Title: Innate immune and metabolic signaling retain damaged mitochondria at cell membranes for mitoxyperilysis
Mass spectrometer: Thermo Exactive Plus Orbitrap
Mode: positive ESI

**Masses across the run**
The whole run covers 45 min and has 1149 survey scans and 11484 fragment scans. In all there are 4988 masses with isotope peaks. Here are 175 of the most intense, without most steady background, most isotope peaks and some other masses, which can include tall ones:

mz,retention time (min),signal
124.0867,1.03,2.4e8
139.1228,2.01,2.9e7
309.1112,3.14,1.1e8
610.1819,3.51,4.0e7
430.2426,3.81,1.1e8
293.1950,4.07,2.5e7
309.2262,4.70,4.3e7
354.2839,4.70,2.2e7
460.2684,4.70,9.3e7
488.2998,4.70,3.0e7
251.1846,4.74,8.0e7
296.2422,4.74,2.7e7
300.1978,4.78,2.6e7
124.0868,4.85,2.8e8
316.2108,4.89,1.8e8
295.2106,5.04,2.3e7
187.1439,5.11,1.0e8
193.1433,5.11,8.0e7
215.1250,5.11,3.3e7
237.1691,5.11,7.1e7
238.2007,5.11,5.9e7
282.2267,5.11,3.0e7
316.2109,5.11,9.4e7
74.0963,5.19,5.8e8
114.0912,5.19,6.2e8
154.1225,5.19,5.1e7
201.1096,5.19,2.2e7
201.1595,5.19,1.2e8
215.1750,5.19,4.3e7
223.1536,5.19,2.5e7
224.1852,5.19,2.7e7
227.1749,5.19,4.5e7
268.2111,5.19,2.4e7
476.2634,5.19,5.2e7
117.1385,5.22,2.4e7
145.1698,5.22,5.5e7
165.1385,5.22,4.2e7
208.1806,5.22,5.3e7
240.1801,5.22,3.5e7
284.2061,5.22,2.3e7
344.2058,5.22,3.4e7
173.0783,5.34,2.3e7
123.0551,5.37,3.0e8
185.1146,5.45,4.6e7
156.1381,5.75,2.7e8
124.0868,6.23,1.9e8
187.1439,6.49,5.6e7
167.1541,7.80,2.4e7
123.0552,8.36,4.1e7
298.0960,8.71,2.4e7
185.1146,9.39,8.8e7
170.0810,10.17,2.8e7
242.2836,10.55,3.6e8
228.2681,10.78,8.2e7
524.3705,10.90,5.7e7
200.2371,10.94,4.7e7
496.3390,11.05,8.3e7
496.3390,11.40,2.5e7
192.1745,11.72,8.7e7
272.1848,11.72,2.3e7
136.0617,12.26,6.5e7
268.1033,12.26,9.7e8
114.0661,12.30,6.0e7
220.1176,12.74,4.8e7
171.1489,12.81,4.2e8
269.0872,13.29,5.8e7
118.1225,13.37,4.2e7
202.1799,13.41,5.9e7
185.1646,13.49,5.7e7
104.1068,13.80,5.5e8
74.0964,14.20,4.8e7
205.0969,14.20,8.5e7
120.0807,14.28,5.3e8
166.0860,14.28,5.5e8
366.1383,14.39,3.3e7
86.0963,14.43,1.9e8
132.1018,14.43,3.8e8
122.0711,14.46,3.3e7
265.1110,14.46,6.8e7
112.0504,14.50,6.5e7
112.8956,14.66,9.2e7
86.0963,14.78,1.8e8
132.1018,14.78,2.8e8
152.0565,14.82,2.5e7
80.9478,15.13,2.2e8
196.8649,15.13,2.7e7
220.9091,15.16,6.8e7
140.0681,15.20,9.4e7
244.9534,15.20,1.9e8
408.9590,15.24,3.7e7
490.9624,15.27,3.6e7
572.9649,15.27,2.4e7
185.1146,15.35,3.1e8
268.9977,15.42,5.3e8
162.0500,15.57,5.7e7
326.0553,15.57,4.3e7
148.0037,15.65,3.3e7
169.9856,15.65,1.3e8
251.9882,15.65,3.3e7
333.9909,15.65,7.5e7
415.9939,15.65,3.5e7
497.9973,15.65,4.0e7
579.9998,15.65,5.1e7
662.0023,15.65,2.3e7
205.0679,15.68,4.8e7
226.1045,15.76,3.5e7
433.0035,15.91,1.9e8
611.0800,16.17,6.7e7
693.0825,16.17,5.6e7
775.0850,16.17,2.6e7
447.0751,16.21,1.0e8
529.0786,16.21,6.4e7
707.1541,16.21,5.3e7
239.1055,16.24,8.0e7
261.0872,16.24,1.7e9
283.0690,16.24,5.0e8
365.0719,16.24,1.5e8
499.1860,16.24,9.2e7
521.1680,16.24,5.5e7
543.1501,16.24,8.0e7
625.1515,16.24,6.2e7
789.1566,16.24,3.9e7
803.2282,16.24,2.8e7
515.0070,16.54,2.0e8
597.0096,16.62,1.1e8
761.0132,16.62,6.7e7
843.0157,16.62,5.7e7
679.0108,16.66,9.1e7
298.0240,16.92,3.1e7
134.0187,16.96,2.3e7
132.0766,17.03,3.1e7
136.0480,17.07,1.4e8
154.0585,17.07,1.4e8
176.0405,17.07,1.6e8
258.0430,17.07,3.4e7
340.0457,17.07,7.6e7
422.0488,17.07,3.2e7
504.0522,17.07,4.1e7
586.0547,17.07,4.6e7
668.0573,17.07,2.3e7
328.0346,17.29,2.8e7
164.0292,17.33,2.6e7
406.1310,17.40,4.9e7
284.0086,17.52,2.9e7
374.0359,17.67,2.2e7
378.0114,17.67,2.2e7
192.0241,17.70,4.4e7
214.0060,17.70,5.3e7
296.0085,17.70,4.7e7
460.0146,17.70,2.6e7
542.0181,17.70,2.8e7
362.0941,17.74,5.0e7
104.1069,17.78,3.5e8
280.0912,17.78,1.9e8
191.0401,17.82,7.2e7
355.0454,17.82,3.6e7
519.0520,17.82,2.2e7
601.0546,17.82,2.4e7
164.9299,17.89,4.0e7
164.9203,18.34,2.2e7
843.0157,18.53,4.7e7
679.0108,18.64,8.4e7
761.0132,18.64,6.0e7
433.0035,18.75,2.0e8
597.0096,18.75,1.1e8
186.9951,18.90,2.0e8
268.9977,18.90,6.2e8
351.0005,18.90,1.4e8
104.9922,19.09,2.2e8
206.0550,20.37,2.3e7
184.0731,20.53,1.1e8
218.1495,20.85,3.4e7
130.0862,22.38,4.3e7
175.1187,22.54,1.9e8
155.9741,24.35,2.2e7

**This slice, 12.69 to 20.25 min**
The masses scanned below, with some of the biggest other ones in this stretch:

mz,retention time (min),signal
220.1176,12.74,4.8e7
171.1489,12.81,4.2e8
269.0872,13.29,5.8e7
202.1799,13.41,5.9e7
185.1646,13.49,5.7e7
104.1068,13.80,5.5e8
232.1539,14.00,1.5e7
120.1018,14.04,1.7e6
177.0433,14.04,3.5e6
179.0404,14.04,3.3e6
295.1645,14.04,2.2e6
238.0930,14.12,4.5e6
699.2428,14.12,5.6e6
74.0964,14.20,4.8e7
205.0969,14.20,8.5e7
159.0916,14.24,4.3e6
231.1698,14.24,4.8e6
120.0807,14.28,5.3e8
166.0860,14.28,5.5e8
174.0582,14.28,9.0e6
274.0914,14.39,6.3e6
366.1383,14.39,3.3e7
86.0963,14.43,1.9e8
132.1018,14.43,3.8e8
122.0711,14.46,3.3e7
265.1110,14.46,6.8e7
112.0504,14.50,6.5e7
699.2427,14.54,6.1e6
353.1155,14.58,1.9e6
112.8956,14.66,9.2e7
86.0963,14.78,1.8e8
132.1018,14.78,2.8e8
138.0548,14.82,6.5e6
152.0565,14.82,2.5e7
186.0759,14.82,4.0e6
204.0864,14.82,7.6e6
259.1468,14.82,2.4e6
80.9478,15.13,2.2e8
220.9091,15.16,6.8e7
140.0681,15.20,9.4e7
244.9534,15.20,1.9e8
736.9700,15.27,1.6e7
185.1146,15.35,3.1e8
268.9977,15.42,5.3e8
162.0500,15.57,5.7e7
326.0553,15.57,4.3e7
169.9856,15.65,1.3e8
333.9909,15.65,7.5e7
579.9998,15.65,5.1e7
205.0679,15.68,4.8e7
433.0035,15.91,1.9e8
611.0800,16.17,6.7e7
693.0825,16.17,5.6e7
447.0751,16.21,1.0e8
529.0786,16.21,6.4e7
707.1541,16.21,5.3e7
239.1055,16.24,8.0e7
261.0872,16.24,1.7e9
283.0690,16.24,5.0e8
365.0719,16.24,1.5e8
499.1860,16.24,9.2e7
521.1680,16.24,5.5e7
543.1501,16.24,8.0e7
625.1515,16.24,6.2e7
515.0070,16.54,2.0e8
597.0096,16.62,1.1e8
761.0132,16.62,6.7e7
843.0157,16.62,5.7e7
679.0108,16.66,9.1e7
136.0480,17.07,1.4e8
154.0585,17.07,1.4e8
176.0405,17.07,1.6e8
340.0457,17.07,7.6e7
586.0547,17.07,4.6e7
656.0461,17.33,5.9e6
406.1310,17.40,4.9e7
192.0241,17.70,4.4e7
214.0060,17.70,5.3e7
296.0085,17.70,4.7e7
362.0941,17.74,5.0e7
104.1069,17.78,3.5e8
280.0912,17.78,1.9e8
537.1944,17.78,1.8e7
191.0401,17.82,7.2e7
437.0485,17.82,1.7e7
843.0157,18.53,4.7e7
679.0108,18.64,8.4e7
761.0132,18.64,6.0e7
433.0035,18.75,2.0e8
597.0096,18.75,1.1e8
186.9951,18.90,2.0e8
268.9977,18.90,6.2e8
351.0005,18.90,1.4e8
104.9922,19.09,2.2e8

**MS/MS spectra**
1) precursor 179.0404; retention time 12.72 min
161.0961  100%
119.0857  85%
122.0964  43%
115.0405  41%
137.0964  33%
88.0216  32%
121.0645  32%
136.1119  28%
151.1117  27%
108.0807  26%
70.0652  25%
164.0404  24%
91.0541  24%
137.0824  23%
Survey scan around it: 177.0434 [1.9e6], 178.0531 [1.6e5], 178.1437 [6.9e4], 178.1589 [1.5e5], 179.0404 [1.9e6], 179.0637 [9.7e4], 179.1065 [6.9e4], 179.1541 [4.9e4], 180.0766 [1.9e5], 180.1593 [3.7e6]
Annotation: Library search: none. No formula scored well.

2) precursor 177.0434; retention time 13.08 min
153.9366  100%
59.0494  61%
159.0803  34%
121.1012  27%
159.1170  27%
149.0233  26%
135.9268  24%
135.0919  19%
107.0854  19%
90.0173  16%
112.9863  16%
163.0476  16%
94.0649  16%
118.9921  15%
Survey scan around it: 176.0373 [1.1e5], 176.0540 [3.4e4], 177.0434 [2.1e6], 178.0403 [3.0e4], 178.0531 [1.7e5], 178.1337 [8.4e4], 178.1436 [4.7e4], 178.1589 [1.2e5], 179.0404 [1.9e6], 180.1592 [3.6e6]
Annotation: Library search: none. No formula scored well. By mass alone: 94.0649 C6H8N+, 59.0494 C3H7O+.

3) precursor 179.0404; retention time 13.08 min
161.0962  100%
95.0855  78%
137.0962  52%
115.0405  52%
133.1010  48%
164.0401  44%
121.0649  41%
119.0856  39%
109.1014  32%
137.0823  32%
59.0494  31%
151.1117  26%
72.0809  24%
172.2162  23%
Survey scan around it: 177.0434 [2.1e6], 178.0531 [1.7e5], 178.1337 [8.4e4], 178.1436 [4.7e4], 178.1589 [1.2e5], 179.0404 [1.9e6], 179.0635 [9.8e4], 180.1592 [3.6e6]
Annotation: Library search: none. No formula scored well.

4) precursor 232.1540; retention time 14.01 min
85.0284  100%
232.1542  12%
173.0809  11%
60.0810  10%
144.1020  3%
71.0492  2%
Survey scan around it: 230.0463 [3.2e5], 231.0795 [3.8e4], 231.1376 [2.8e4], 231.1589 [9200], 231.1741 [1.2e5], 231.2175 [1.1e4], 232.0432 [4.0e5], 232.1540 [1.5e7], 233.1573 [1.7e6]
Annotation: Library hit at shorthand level: CAR 4:0 | C11H22NO4 | [M]+. Branching and the place of the chain on the backbone are not determined.
Fragment ions:
- 60.0810 C3H10N+
- 71.0492 C4H7O+
- 85.0284 C4H5O2+
- 144.1020 C7H14NO2+ (C4H8O2 lost)
- 173.0809 C8H13O4+ (C3H9N lost)
- 232.1542 C11H22NO4+ (precursor)

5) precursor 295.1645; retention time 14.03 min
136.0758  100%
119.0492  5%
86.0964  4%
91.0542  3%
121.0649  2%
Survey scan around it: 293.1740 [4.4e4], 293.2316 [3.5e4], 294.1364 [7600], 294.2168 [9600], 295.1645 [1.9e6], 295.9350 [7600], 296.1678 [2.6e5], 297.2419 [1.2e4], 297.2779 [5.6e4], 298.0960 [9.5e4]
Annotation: [M+H]+ of C15H22N2O4: H-Tyr-Leu-OH, CC(C)CC(NC(=O)C(N)Cc1ccc(O)cc1)C(=O)O, or an isomer much like it.
Chance of each structure for C15H22N2O4 [M+H]+:
- H-Tyr-Leu-OH, CC(C)CC(NC(=O)C(N)Cc1ccc(O)cc1)C(=O)O (0.40)
- H-Tyr-Ile-OH, CCC(C)C(NC(=O)C(N)Cc1ccc(O)cc1)C(=O)O (0.09)
- something else (0.51)
Fragment ions:
- 119.0492 C8H7O+
- 136.0758 C8H10NO+

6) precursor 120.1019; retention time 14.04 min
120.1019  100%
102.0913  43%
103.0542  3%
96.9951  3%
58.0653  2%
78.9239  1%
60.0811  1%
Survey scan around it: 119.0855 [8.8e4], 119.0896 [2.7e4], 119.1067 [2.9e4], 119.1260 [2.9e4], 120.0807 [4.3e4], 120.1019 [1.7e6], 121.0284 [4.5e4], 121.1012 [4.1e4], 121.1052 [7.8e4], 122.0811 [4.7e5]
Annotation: Ion C5H14NO2+, likely [M+H]+ of C5H13NO2; structure open.
Chance of each structure for C5H13NO2 [M+H]+:
- Methyldiethanolamine, CN(CCO)CCO (0.24)
- something else (0.76)
Fragment ions:
- 58.0653 C3H8N+ (C2H6O2 lost)
- 102.0913 C5H12NO+ (H2O lost)
- 120.1019 C5H14NO2+ (precursor)

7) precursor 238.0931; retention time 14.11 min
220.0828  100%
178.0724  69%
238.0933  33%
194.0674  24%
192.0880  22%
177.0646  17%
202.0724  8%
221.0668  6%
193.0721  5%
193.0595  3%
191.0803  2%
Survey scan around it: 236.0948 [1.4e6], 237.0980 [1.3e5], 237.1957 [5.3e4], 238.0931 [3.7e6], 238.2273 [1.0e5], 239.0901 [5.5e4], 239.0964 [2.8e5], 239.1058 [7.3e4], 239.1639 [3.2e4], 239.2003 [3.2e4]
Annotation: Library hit: Biopterin; C9H11N5O3; [M+H]+; CC(O)C(O)c1cnc2[nH]c(=N)nc(O)c2n1.
Fragment ions:
- 177.0646 C7H7N5O+•
- 178.0724 C7H8N5O+ (C2H4O2 lost)
- 192.0880 C8H10N5O+ (CH2O2 lost)
- 194.0674 C7H8N5O2+ (C2H4O lost)
- 202.0724 C9H8N5O+ (2 H2O lost)
- 220.0828 C9H10N5O2+ (H2O lost)
- 238.0933 C9H12N5O3+ (precursor)

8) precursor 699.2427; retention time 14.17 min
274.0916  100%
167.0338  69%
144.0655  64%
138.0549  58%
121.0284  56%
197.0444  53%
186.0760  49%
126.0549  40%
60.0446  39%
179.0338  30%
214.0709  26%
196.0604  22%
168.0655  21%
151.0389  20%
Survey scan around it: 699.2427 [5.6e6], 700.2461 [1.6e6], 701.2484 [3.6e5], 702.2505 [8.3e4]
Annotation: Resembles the [M+H-H2O]+ spectrum of 3'-SLN (CC(=O)NC1C(O)OC(CO)C(OC2OC(CO)C(O)C(OC3(C(=O)O)CC(O)C(NC(C)=O)C(C(O)C(O)CO)O3)C2O)C1O, m/z 657.2349); the precursor differs by +C2H2O. Ion formula C27H43N2O19+. Treat the relationship as a lead only.
Fragment ions:
- 121.0284 C7H5O2+
- 126.0549 C6H8NO2+
- 138.0549 C7H8NO2+
- 144.0655 C6H10NO3+
- 151.0389 C8H7O3+
- 167.0338 C8H7O4+
- 168.0655 C8H10NO3+
- 179.0338 C9H7O4+
- 186.0760 C8H12NO4+
- 196.0604 C9H10NO4+
- 197.0444 C9H9O5+
- 214.0709 C9H12NO5+
- 274.0916 C11H16NO7+

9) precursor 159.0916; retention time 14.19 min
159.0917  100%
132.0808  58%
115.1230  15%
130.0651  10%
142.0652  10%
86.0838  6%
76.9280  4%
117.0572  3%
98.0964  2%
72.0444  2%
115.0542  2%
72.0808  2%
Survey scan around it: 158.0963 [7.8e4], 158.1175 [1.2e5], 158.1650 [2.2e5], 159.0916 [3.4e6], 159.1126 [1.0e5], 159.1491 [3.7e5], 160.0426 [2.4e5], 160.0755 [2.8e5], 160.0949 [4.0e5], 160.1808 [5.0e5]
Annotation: Ion C10H11N2+, likely [M+H]+ of C10H10N2; structure open.
Chance of each structure for C10H10N2 [M+H]+:
- 1,2,3,4-tetrahydropyrrolo[2,3-b]indole, c1ccc2c3c([nH]c2c1)NCC3 (0.14)
- something else (0.86)
Fragment ions:
- 130.0651 C9H8N+ (CH3N lost)
- 132.0808 C9H10N+ (HCN lost)
- 142.0652 C10H8N+ (NH3 lost)
- 159.0917 C10H11N2+ (precursor)

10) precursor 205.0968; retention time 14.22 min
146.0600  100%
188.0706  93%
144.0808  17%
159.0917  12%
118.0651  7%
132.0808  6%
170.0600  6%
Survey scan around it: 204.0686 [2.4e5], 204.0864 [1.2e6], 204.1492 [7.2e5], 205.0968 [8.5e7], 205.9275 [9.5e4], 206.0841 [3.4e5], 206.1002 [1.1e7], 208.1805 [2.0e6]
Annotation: [M+H]+ of Tryptophan (C11H12N2O2); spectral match. NC(Cc1c[nH]c2ccccc12)C(=O)O The isomer O=C(O)CNCc1c[nH]c2ccccc12 fits about as well.
Fragment ions:
- 118.0651 C8H8N+ (C3H5NO2 lost)
- 132.0808 C9H10N+ (C2H3NO2 lost)
- 144.0808 C10H10N+ (CH3NO2 lost)
- 146.0600 C9H8NO+ (C2H5NO lost)
- 159.0917 C10H11N2+ (CH2O2 lost)
- 170.0600 C11H8NO+ (H2O + NH3 lost)
- 188.0706 C11H10NO2+ (NH3 lost)

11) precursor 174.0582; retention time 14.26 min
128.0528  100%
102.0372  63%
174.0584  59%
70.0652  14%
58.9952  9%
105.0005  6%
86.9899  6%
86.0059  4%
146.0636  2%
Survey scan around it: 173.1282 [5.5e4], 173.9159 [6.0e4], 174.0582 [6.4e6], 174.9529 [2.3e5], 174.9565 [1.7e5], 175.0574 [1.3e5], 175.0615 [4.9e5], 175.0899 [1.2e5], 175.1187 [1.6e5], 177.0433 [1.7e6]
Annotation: Composition C7H12NO2S+; not identified further. Class: Carboxylic acids and derivatives. This ion alone may not settle the call.
Fragment ions:
- 58.9952 C2H3S+
- 70.0652 C4H8N+
- 86.0059 C3H4NS+ (C4H8O2 lost)
- 86.9899 C3H3OS+ (C4H9NO lost)
- 102.0372 C4H8NS+ (C3H4O2 lost)
- 105.0005 C3H5O2S+ (C4H7N lost)
- 128.0528 C6H10NS+ (CH2O2 lost)
- 174.0584 C7H12NO2S+ (precursor)

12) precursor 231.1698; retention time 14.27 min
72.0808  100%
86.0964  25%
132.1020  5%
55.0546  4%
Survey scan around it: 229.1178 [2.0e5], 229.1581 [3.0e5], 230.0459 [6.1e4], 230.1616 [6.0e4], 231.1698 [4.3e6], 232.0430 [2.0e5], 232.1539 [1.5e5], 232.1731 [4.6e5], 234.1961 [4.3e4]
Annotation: Ion C11H23N2O3+, likely [M+H]+ of C11H22N2O3; structure open. Class: Carboxylic acids and derivatives.
Chance of each structure for C11H22N2O3 [M+H]+:
- Valylleucine, CC(C)CC(NC(=O)C(N)C(C)C)C(=O)O (0.08)
- ValylIsoleucine, CCC(C)C(NC(=O)C(N)C(C)C)C(=O)O (0.05)
- something else (0.87)
Fragment ions:
- 55.0546 C4H7+
- 72.0808 C4H10N+
- 86.0964 C5H12N+
- 132.1020 C6H14NO2+ (C5H9NO lost)

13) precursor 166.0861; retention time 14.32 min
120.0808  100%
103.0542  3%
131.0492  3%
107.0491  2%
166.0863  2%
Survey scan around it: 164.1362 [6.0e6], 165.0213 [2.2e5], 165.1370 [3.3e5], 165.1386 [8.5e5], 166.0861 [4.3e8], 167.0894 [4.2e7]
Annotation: [M+H]+ of Phenylalanine (C9H11NO2); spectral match. NC(Cc1ccccc1)C(=O)O.
Fragment ions:
- 103.0542 C8H7+ (CH5NO2 lost)
- 107.0491 C7H7O+ (C2H5NO lost)
- 120.0808 C8H10N+ (CH2O2 lost)
- 131.0492 C9H7O+ (H2O + NH3 lost)
- 166.0863 C9H12NO2+ (precursor)

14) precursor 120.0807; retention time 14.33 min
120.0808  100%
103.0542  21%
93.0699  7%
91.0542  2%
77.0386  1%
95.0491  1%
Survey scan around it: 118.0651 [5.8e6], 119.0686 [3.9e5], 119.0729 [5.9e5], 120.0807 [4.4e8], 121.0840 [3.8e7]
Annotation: Comes out with scan 13, whose fragments include this mass, so it may be a piece formed before the scan. Going by this scan only: Composition C8H10N+; not identified further. Possibly formed in the source.
Fragment ions:
- 91.0542 C7H7+ (CH3N lost)
- 93.0699 C7H9+ (HCN lost)
- 103.0542 C8H7+ (NH3 lost)
- 120.0808 C8H10N+ (precursor)

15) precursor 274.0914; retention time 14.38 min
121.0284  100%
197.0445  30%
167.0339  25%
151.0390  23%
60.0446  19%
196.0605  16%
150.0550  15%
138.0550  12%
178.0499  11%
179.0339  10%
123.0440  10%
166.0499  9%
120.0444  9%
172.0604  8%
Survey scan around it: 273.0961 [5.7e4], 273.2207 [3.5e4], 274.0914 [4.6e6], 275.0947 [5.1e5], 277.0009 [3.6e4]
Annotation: Ion C11H16NO7+, likely [M+H-2H2O]+ of C11H19NO9; structure open.
Fragment ions:
- 60.0446 C2H6NO+
- 120.0444 C7H6NO+
- 121.0284 C7H5O2+
- 123.0440 C7H7O2+
- 138.0550 C7H8NO2+
- 150.0550 C8H8NO2+
- 151.0390 C8H7O3+
- 166.0499 C8H8NO3+
- 167.0339 C8H7O4+
- 172.0604 C7H10NO4+
- 178.0499 C9H8NO3+
- 179.0339 C9H7O4+
- 196.0605 C9H10NO4+ (C2H6O3 lost)
- 197.0445 C9H9O5+ (C2H7NO2 lost)

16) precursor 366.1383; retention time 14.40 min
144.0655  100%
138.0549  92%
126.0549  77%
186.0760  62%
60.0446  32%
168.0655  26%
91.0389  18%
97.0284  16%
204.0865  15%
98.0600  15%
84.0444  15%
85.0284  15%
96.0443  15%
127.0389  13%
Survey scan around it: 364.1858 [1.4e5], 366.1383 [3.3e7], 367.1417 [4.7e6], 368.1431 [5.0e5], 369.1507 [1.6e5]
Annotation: Composition C14H24NO10+; not identified further.
Fragment ions:
- 60.0446 C2H6NO+
- 84.0444 C4H6NO+
- 85.0284 C4H5O2+
- 91.0389 C3H7O3+
- 96.0443 C5H6NO+
- 97.0284 C5H5O2+
- 98.0600 C5H8NO+
- 126.0549 C6H8NO2+
- 127.0389 C6H7O3+
- 138.0549 C7H8NO2+
- 144.0655 C6H10NO3+
- 168.0655 C8H10NO3+
- 186.0760 C8H12NO4+
- 204.0865 C8H14NO5+

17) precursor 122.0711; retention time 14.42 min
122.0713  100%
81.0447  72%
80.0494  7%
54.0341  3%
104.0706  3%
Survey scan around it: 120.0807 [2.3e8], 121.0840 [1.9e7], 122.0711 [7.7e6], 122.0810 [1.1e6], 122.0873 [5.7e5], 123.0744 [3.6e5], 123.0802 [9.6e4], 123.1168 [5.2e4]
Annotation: Composition C6H8N3+; not identified further. Possibly formed in the source.
Fragment ions:
- 54.0341 C3H4N+ (C3H4N2 lost)
- 80.0494 C5H6N+ (CH2N2 lost)
- 81.0447 C4H5N2+ (C2H3N lost)
- 122.0713 C6H8N3+ (precursor)

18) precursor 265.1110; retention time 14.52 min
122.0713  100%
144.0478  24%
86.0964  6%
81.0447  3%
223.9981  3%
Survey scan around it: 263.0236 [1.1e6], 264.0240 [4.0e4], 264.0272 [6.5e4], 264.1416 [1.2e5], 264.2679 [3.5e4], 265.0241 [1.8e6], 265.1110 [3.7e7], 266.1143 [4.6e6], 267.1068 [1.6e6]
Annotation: Composition C12H17N4OS+; not identified further.
Fragment ions:
- 86.0964 C5H12N+
- 122.0713 C6H8N3+
- 144.0478 C6H10NOS+

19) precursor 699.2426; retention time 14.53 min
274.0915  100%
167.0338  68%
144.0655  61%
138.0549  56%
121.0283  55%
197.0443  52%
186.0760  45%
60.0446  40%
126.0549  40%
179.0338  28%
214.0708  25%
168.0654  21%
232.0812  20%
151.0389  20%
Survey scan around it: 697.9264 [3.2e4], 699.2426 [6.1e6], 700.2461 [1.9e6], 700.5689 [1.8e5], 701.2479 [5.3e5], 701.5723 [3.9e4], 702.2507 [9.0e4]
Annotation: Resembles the [M+H-H2O]+ spectrum of 3'-SLN (CC(=O)NC1C(O)OC(CO)C(OC2OC(CO)C(O)C(OC3(C(=O)O)CC(O)C(NC(C)=O)C(C(O)C(O)CO)O3)C2O)C1O, m/z 657.2349); the precursor differs by +C2H2O. That gives C27H43N2O19+. Treat the relationship as a lead only.
Fragment ions:
- 121.0283 C7H5O2+
- 126.0549 C6H8NO2+
- 138.0549 C7H8NO2+
- 144.0655 C6H10NO3+
- 151.0389 C8H7O3+
- 167.0338 C8H7O4+
- 168.0654 C8H10NO3+
- 179.0338 C9H7O4+
- 186.0760 C8H12NO4+
- 197.0443 C9H9O5+
- 214.0708 C9H12NO5+
- 232.0812 C9H14NO6+
- 274.0915 C11H16NO7+

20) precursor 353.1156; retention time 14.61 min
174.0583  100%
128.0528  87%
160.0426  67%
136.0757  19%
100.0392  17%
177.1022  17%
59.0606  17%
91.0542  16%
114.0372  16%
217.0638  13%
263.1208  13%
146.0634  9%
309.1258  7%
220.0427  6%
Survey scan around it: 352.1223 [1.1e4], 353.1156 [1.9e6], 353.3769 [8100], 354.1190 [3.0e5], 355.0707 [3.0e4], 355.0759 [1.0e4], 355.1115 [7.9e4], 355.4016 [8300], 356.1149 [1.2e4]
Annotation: Tentatively Benzylpenicilloic acid, CC1(C)SC(C(NC(=O)Cc2ccccc2)C(=O)O)NC1C(=O)O (C16H20N2O5S, [M+H]+).
Chance of each structure for C16H20N2O5S [M+H]+:
- Benzylpenicilloic acid, CC1(C)SC(C(NC(=O)Cc2ccccc2)C(=O)O)NC1C(=O)O (0.69)
- CC1(C)C(C(=O)O)N2C(=O)C(NC(=O)Cc3ccccc3)C2[SH]1O (0.07)
- something else (0.24)
Fragment ions:
- 59.0606 C2H7N2+
- 91.0542 C7H7+
- 100.0392 C4H6NO2+
- 114.0372 C5H8NS+
- 128.0528 C6H10NS+
- 136.0757 C8H10NO+
- 146.0634 C6H12NOS+
- 160.0426 C6H10NO2S+
- 174.0583 C7H12NO2S+
- 177.1022 C10H13N2O+
- 217.0638 C8H13N2O3S+
- 220.0427 C11H10NO2S+
- 263.1208 C14H19N2OS+ (C2H2O4 lost)
- 309.1258 C15H21N2O3S+ (CO2 lost)

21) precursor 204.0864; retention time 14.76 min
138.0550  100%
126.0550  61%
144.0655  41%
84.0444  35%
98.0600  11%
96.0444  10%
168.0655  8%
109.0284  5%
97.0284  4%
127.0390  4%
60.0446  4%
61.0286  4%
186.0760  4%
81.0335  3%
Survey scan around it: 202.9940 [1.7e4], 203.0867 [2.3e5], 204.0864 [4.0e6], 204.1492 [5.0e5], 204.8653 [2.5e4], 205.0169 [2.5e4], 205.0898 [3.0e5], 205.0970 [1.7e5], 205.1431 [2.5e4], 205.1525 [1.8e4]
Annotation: C8H15NO6, seen as [M+H-H2O]+. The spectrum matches N-acetylglucosamine, C1(O)C(O)C(CO)OC(O)C1N=C(C)O (MSI level 2). Could also be N-Acetyl-D-Mannosamine (CC(=O)NC(C=O)C(O)C(O)C(O)CO).
Fragment ions:
- 60.0446 C2H6NO+
- 61.0286 C2H5O2+
- 81.0335 C5H5O+
- 84.0444 C4H6NO+
- 96.0444 C5H6NO+
- 97.0284 C5H5O2+
- 98.0600 C5H8NO+
- 109.0284 C6H5O2+
- 126.0550 C6H8NO2+ (C2H6O3 lost)
- 127.0390 C6H7O3+ (C2H7NO2 lost)
- 138.0550 C7H8NO2+
- 144.0655 C6H10NO3+ (C2H4O2 lost)
- 168.0655 C8H10NO3+ (2 H2O lost)
- 186.0760 C8H12NO4+ (H2O lost)

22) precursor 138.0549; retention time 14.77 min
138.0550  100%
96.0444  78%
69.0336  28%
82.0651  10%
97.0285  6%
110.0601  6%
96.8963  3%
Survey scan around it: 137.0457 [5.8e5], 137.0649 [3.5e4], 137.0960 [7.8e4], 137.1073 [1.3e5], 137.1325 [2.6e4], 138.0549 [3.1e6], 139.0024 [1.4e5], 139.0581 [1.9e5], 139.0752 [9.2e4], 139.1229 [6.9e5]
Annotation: Appears at about the same time as scan 21, which has this ion among its fragments, so it may be a piece formed before the scan. From this scan alone: Composition C7H8NO2+; not identified further. Possibly formed in the source.
Fragment ions:
- 69.0336 C4H5O+ (C3H3NO lost)
- 82.0651 C5H8N+ (C2O2 lost)
- 96.0444 C5H6NO+ (C2H2O lost)
- 97.0285 C5H5O2+ (C2H3N lost)
- 110.0601 C6H8NO+ (CO lost)
- 138.0550 C7H8NO2+ (precursor)

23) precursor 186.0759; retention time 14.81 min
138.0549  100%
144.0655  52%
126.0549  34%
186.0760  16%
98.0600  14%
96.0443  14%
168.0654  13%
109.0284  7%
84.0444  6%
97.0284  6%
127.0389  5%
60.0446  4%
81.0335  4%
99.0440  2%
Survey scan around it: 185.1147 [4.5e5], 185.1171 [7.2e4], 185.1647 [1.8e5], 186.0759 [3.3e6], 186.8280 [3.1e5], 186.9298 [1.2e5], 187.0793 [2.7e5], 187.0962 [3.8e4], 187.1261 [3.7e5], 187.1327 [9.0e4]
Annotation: Comes out with scan 21, and the two masses fit one molecule, C8H15NO6, as [M+H-H2O]+ there and [M+H-2H2O]+ here. That would make the ion C8H12NO4+.
Fragment ions:
- 60.0446 C2H6NO+
- 84.0444 C4H6NO+
- 96.0443 C5H6NO+ (C3H6O3 lost)
- 97.0284 C5H5O2+ (C3H7NO2 lost)
- 98.0600 C5H8NO+ (C3H4O3 lost)
- 109.0284 C6H5O2+ (C2H7NO2 lost)
- 126.0549 C6H8NO2+ (C2H4O2 lost)
- 127.0389 C6H7O3+ (C2H5NO lost)
- 138.0549 C7H8NO2+ (CH4O2 lost)
- 144.0655 C6H10NO3+ (C2H2O lost)
- 168.0654 C8H10NO3+ (H2O lost)
- 186.0760 C8H12NO4+ (precursor)

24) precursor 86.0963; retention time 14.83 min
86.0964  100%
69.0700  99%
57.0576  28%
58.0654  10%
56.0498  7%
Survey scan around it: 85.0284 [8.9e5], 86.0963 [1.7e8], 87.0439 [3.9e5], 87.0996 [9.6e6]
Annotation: Composition C5H12N+; not identified further.
Fragment ions:
- 56.0498 C3H6N+ (C2H6 lost)
- 58.0654 C3H8N+ (C2H4 lost)
- 69.0700 C5H9+ (NH3 lost)
- 86.0964 C5H12N+ (precursor)

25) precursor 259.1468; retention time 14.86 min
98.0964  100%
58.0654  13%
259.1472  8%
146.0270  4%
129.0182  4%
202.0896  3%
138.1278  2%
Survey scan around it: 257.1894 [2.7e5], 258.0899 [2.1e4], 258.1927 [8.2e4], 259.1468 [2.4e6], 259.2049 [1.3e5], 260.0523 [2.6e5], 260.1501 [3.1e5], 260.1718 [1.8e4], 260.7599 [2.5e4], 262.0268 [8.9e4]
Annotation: Best ion formula, uncertain: C12H23N2O2S+.
Fragment ions:
- 58.0654 C3H8N+
- 98.0964 C6H12N+
- 146.0270 C5H8NO2S+
- 259.1472 C12H23N2O2S+ (precursor)

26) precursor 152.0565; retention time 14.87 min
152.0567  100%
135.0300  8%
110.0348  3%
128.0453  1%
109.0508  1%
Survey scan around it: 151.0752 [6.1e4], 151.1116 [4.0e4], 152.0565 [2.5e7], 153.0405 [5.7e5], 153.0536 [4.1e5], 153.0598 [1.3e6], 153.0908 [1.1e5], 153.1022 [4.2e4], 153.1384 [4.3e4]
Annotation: Composition C5H6N5O+; not identified further.
Fragment ions:
- 109.0508 C4H5N4+ (HNCO lost)
- 110.0348 C4H4N3O+ (CH2N2 lost)
- 135.0300 C5H3N4O+ (NH3 lost)
- 152.0567 C5H6N5O+ (precursor)

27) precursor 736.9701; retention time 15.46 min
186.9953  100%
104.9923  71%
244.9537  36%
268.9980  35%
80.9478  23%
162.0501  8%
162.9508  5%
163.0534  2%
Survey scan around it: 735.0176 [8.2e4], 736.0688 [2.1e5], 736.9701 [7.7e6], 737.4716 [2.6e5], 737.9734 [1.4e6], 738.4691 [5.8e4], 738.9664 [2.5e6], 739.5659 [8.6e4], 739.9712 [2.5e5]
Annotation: Probably not a sample metabolite as such: salt cluster ion, C16H24O16ClNa10+.

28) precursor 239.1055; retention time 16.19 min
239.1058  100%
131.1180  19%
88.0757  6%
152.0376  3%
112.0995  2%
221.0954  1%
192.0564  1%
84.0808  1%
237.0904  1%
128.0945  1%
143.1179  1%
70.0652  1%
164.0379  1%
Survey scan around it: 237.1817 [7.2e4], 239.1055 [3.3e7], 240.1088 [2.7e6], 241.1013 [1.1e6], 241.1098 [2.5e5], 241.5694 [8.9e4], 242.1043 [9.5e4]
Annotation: 4-(2-Hydroxyethyl)-1-piperazineethanesulfonic acid, C8H18N2O4S, [M+H]+, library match (level 2). SMILES O=S(=O)([O-])CCN1CC[NH+](CCO)CC1 Isomers are not excluded.
Fragment ions:
- 70.0652 C4H8N+
- 84.0808 C5H10N+
- 88.0757 C4H10NO+
- 131.1180 C6H15N2O+
- 143.1179 C7H15N2O+ (CH4O3S lost)
- 152.0376 C4H10NO3S+ (C4H9NO lost)
- 164.0379 C5H10NO3S+ (C3H9NO lost)
- 221.0954 C8H17N2O3S+ (H2O lost)
- 239.1058 C8H19N2O4S+ (precursor)

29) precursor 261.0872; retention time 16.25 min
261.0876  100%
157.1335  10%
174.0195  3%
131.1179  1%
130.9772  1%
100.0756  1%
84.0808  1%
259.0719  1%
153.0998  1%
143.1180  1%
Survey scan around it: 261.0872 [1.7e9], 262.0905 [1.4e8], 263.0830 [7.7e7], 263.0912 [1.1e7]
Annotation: Appears at about the same time as scan 28, and together they fit one molecule, C8H18N2O4S, as [M+H]+ there and [M+Na]+ here. Best structure, with high confidence: 4-(2-Hydroxyethyl)-1-piperazineethanesulfonic acid, O=S(=O)(O)CCN1CCN(CCO)CC1 (C8H18N2O4S, [M+Na]+). Class: Diazinanes.
Chance of each structure for C8H18N2O4S [M+Na]+:
- 4-(2-Hydroxyethyl)-1-piperazineethanesulfonic acid, O=S(=O)(O)CCN1CCN(CCO)CC1 (0.96)
- something else (0.04)
Fragment ions:
- 84.0808 C5H10N+
- 100.0756 C5H10NO+
- 130.9772 C2H4NaO3S+
- 131.1179 C6H15N2O+ from *N1CCN(CCO)CC1
- 143.1180 C7H15N2O+ from *CN1CCN(CCO)CC1
- 153.0998 C6H14N2NaO+
- 157.1335 C8H17N2O+ from *CCN1CCN(CCO)CC1
- 174.0195 C4H9NNaO3S+ (C4H9NO lost)
- 261.0876 C8H18N2NaO4S+ (precursor)

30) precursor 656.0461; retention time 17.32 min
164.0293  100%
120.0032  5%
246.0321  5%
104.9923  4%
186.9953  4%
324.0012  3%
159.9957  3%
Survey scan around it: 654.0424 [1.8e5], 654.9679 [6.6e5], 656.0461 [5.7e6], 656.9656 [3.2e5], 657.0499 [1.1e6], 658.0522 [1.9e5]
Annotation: Ion C25H15FN7O12S+; neutral C25H14FN7O12S, RDBE 22; structure open.

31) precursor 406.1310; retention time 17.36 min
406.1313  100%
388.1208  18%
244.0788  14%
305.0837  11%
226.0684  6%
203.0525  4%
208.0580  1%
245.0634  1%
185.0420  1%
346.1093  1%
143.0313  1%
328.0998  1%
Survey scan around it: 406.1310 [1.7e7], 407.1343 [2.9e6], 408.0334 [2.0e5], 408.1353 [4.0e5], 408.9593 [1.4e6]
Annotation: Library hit: Gal.beta.1-4GlcNAc; C14H25NO11; [M+Na]+; CC(=O)NC1C(O)OC(CO)C(OC2OC(CO)C(O)C(O)C2O)C1O. Stereochemistry is not determined.
Fragment ions:
- 143.0313 C4H8NaO4+
- 185.0420 C6H10NaO5+
- 203.0525 C6H12NaO6+
- 208.0580 C8H11NNaO4+
- 226.0684 C8H13NNaO5+
- 244.0788 C8H15NNaO6+
- 245.0634 C8H14NaO7+
- 305.0837 C10H18NaO9+
- 328.0998 C12H19NNaO8+ (C2H6O3 lost)
- 388.1208 C14H23NNaO10+ (H2O lost)
- 406.1313 C14H25NNaO11+ (precursor)

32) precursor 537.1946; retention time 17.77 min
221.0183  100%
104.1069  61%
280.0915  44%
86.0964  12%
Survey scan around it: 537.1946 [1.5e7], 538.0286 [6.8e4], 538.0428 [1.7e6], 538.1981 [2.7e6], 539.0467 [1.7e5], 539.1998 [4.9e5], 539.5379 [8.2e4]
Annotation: Composition C16H40N2NaO12P2+; not identified further. Class: Glycerophospholipids.
Fragment ions:
- 86.0964 C5H12N+
- 104.1069 C5H14NO+
- 280.0915 C8H20NNaO6P+

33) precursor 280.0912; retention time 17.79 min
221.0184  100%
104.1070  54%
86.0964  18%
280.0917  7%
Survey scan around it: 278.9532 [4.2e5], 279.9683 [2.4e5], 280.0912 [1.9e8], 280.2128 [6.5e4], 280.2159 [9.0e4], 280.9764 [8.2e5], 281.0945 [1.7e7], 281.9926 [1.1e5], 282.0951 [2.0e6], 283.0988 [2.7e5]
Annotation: Best structure, with high confidence: Glycero-3-phosphocholine, C[N+](C)(C)CCOP(=O)([O-])OCC(O)CO (C8H20NO6P, [M+Na]+).
Chance of each structure for C8H20NO6P [M+Na]+:
- Glycero-3-phosphocholine, C[N+](C)(C)CCOP(=O)([O-])OCC(O)CO (0.98)
- something else (0.02)
Fragment ions:
- 86.0964 C5H12N+
- 104.1070 C5H14NO+ choline
- 221.0184 C5H11NaO6P+ from *CCOP(=O)([O-])OCC(O)CO
- 280.0917 C8H20NNaO6P+ (precursor)

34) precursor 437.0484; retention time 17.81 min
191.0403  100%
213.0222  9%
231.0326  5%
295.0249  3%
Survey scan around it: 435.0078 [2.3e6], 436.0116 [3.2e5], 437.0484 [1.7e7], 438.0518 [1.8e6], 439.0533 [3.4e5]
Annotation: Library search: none. Formula candidates: C16H14N4O9P+ 0.10.

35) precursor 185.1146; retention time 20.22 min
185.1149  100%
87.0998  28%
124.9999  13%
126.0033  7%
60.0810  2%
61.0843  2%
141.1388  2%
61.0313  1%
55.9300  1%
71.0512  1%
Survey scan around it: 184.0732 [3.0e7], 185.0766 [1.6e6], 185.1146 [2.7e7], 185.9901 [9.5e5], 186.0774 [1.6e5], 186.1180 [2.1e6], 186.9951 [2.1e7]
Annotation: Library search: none. No formula scored well. By mass alone: 60.0810 C3H10N+.

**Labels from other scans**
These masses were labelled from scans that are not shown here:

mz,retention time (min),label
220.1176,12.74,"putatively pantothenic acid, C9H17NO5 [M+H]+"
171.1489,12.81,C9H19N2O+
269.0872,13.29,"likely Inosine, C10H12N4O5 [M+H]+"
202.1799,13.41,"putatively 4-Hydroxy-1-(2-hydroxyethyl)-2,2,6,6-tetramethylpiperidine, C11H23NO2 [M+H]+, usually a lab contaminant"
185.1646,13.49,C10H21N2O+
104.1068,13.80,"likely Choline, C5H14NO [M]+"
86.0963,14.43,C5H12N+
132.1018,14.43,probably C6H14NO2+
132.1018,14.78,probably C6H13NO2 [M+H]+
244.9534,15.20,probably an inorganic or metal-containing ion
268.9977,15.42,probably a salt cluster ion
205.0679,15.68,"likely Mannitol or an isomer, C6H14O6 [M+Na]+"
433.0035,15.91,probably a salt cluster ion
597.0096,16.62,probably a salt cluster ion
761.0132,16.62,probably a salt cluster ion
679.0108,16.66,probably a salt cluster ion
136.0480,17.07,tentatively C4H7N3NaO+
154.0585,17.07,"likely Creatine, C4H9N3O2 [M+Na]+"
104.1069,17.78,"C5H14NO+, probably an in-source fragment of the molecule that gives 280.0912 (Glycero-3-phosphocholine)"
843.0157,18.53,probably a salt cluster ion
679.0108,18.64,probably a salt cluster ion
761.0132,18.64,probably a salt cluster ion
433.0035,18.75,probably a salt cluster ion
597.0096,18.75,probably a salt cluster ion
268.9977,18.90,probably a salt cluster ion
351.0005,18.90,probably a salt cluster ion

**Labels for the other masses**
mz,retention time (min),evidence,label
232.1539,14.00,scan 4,"putatively CAR 4:0, C11H22NO4 [M]+"
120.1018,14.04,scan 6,probably C5H13NO2 [M+H]+
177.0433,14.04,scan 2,not assigned
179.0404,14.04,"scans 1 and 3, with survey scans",probably an isotope peak of 177.0433
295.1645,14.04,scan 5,"H-Tyr-Leu-OH or an isomer, C15H22N2O4 [M+H]+"
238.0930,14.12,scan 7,"putatively Biopterin, C9H11N5O3 [M+H]+"
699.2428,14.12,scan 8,C27H43N2O19+
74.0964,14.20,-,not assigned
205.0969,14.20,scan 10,"putatively Tryptophan or an isomer, C11H12N2O2 [M+H]+"
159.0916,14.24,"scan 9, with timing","C10H11N2+, probably an in-source fragment of the molecule that gives 205.0969 (putatively Tryptophan or an isomer)"
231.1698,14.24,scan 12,probably C11H22N2O3 [M+H]+
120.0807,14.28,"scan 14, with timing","C8H10N+, probably an in-source fragment of the molecule that gives 166.0860 (putatively Phenylalanine)"
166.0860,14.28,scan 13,"putatively Phenylalanine, C9H11NO2 [M+H]+"
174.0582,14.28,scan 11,probably C7H12NO2S+
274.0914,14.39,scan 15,probably C11H19NO9 [M+H-2H2O]+
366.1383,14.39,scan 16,C14H24NO10+
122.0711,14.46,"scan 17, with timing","C6H8N3+, probably an in-source fragment of the molecule that gives 265.1110 (C12H17N4OS+)"
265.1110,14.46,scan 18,C12H17N4OS+
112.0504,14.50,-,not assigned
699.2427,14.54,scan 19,C27H43N2O19+
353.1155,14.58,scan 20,"tentatively Benzylpenicilloic acid, C16H20N2O5S [M+H]+"
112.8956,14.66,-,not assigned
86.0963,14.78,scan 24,C5H12N+
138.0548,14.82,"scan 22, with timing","C7H8NO2+, probably an in-source fragment of the molecule that gives 204.0864 (putatively N-acetylglucosamine or an isomer)"
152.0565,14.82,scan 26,C5H6N5O+
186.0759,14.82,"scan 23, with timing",probably [M+H-2H2O]+ of the molecule that gives 204.0864 (putatively N-acetylglucosamine or an isomer)
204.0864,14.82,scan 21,"putatively N-acetylglucosamine or an isomer, C8H15NO6 [M+H-H2O]+"
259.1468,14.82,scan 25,tentatively C12H23N2O2S+
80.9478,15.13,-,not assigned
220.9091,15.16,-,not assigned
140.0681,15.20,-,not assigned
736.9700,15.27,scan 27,probably a salt cluster ion
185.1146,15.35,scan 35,not assigned
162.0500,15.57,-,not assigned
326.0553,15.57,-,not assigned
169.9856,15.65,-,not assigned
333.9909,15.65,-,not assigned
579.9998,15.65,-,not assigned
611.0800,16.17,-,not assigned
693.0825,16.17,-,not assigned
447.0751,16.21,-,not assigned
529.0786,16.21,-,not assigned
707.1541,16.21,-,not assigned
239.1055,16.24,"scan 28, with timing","probably [M+H]+ of the molecule that gives 261.0872 (C8H18N2O4S), usually a lab contaminant"
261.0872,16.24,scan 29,"4-(2-Hydroxyethyl)-1-piperazineethanesulfonic acid, C8H18N2O4S [M+Na]+, usually a lab contaminant"
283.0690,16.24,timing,"probably [M+2Na-H]+ of the molecule that gives 261.0872 (C8H18N2O4S), usually a lab contaminant"
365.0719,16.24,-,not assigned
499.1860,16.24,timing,"probably [2M+Na]+ of the molecule that gives 261.0872 (C8H18N2O4S), usually a lab contaminant"
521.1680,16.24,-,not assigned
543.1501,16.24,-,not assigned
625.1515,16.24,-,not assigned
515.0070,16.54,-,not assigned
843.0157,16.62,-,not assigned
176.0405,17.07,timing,probably [M+2Na-H]+ of the molecule that gives 154.0585 (likely Creatine)
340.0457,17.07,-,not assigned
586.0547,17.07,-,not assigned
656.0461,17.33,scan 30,C25H15FN7O12S+
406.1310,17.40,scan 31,"putatively Gal.beta.1-4GlcNAc or an isomer, C14H25NO11 [M+Na]+"
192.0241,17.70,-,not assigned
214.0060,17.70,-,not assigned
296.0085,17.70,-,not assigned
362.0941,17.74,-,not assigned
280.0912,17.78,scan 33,"Glycero-3-phosphocholine, C8H20NO6P [M+Na]+"
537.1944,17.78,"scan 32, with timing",probably [2M+Na]+ of the molecule that gives 280.0912 (Glycero-3-phosphocholine)
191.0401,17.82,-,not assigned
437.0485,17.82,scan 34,not assigned
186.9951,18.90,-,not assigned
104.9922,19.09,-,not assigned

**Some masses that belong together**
- At 14.20 min, 2 masses probably come from one molecule, putatively Tryptophan or an isomer (C11H12N2O2): 205.0969 [M+H]+ and 159.0916 fragment.
- At 14.28 min, 2 masses probably come from one molecule, putatively Phenylalanine (C9H11NO2): 166.0860 [M+H]+ and 120.0807 fragment.
- At 14.82 min, 3 masses probably come from one molecule, putatively N-acetylglucosamine or an isomer (C8H15NO6): 204.0864 [M+H-H2O]+, 186.0759 [M+H-2H2O]+ and 138.0548 fragment.
- At 16.24 min, 4 masses probably come from one molecule, 4-(2-Hydroxyethyl)-1-piperazineethanesulfonic acid (C8H18N2O4S), usually a lab contaminant: 261.0872 [M+Na]+, 239.1055 [M+H]+, 283.0690 [M+2Na-H]+ and 499.1860 [2M+Na]+.
- At 17.07 min, 2 masses probably come from one molecule, likely Creatine (C4H9N3O2): 154.0585 [M+Na]+ and 176.0405 [M+2Na-H]+.
- At 17.78 min, 3 masses probably come from one molecule, Glycero-3-phosphocholine (C8H20NO6P): 280.0912 [M+Na]+, 537.1944 [2M+Na]+ and 104.1069 fragment.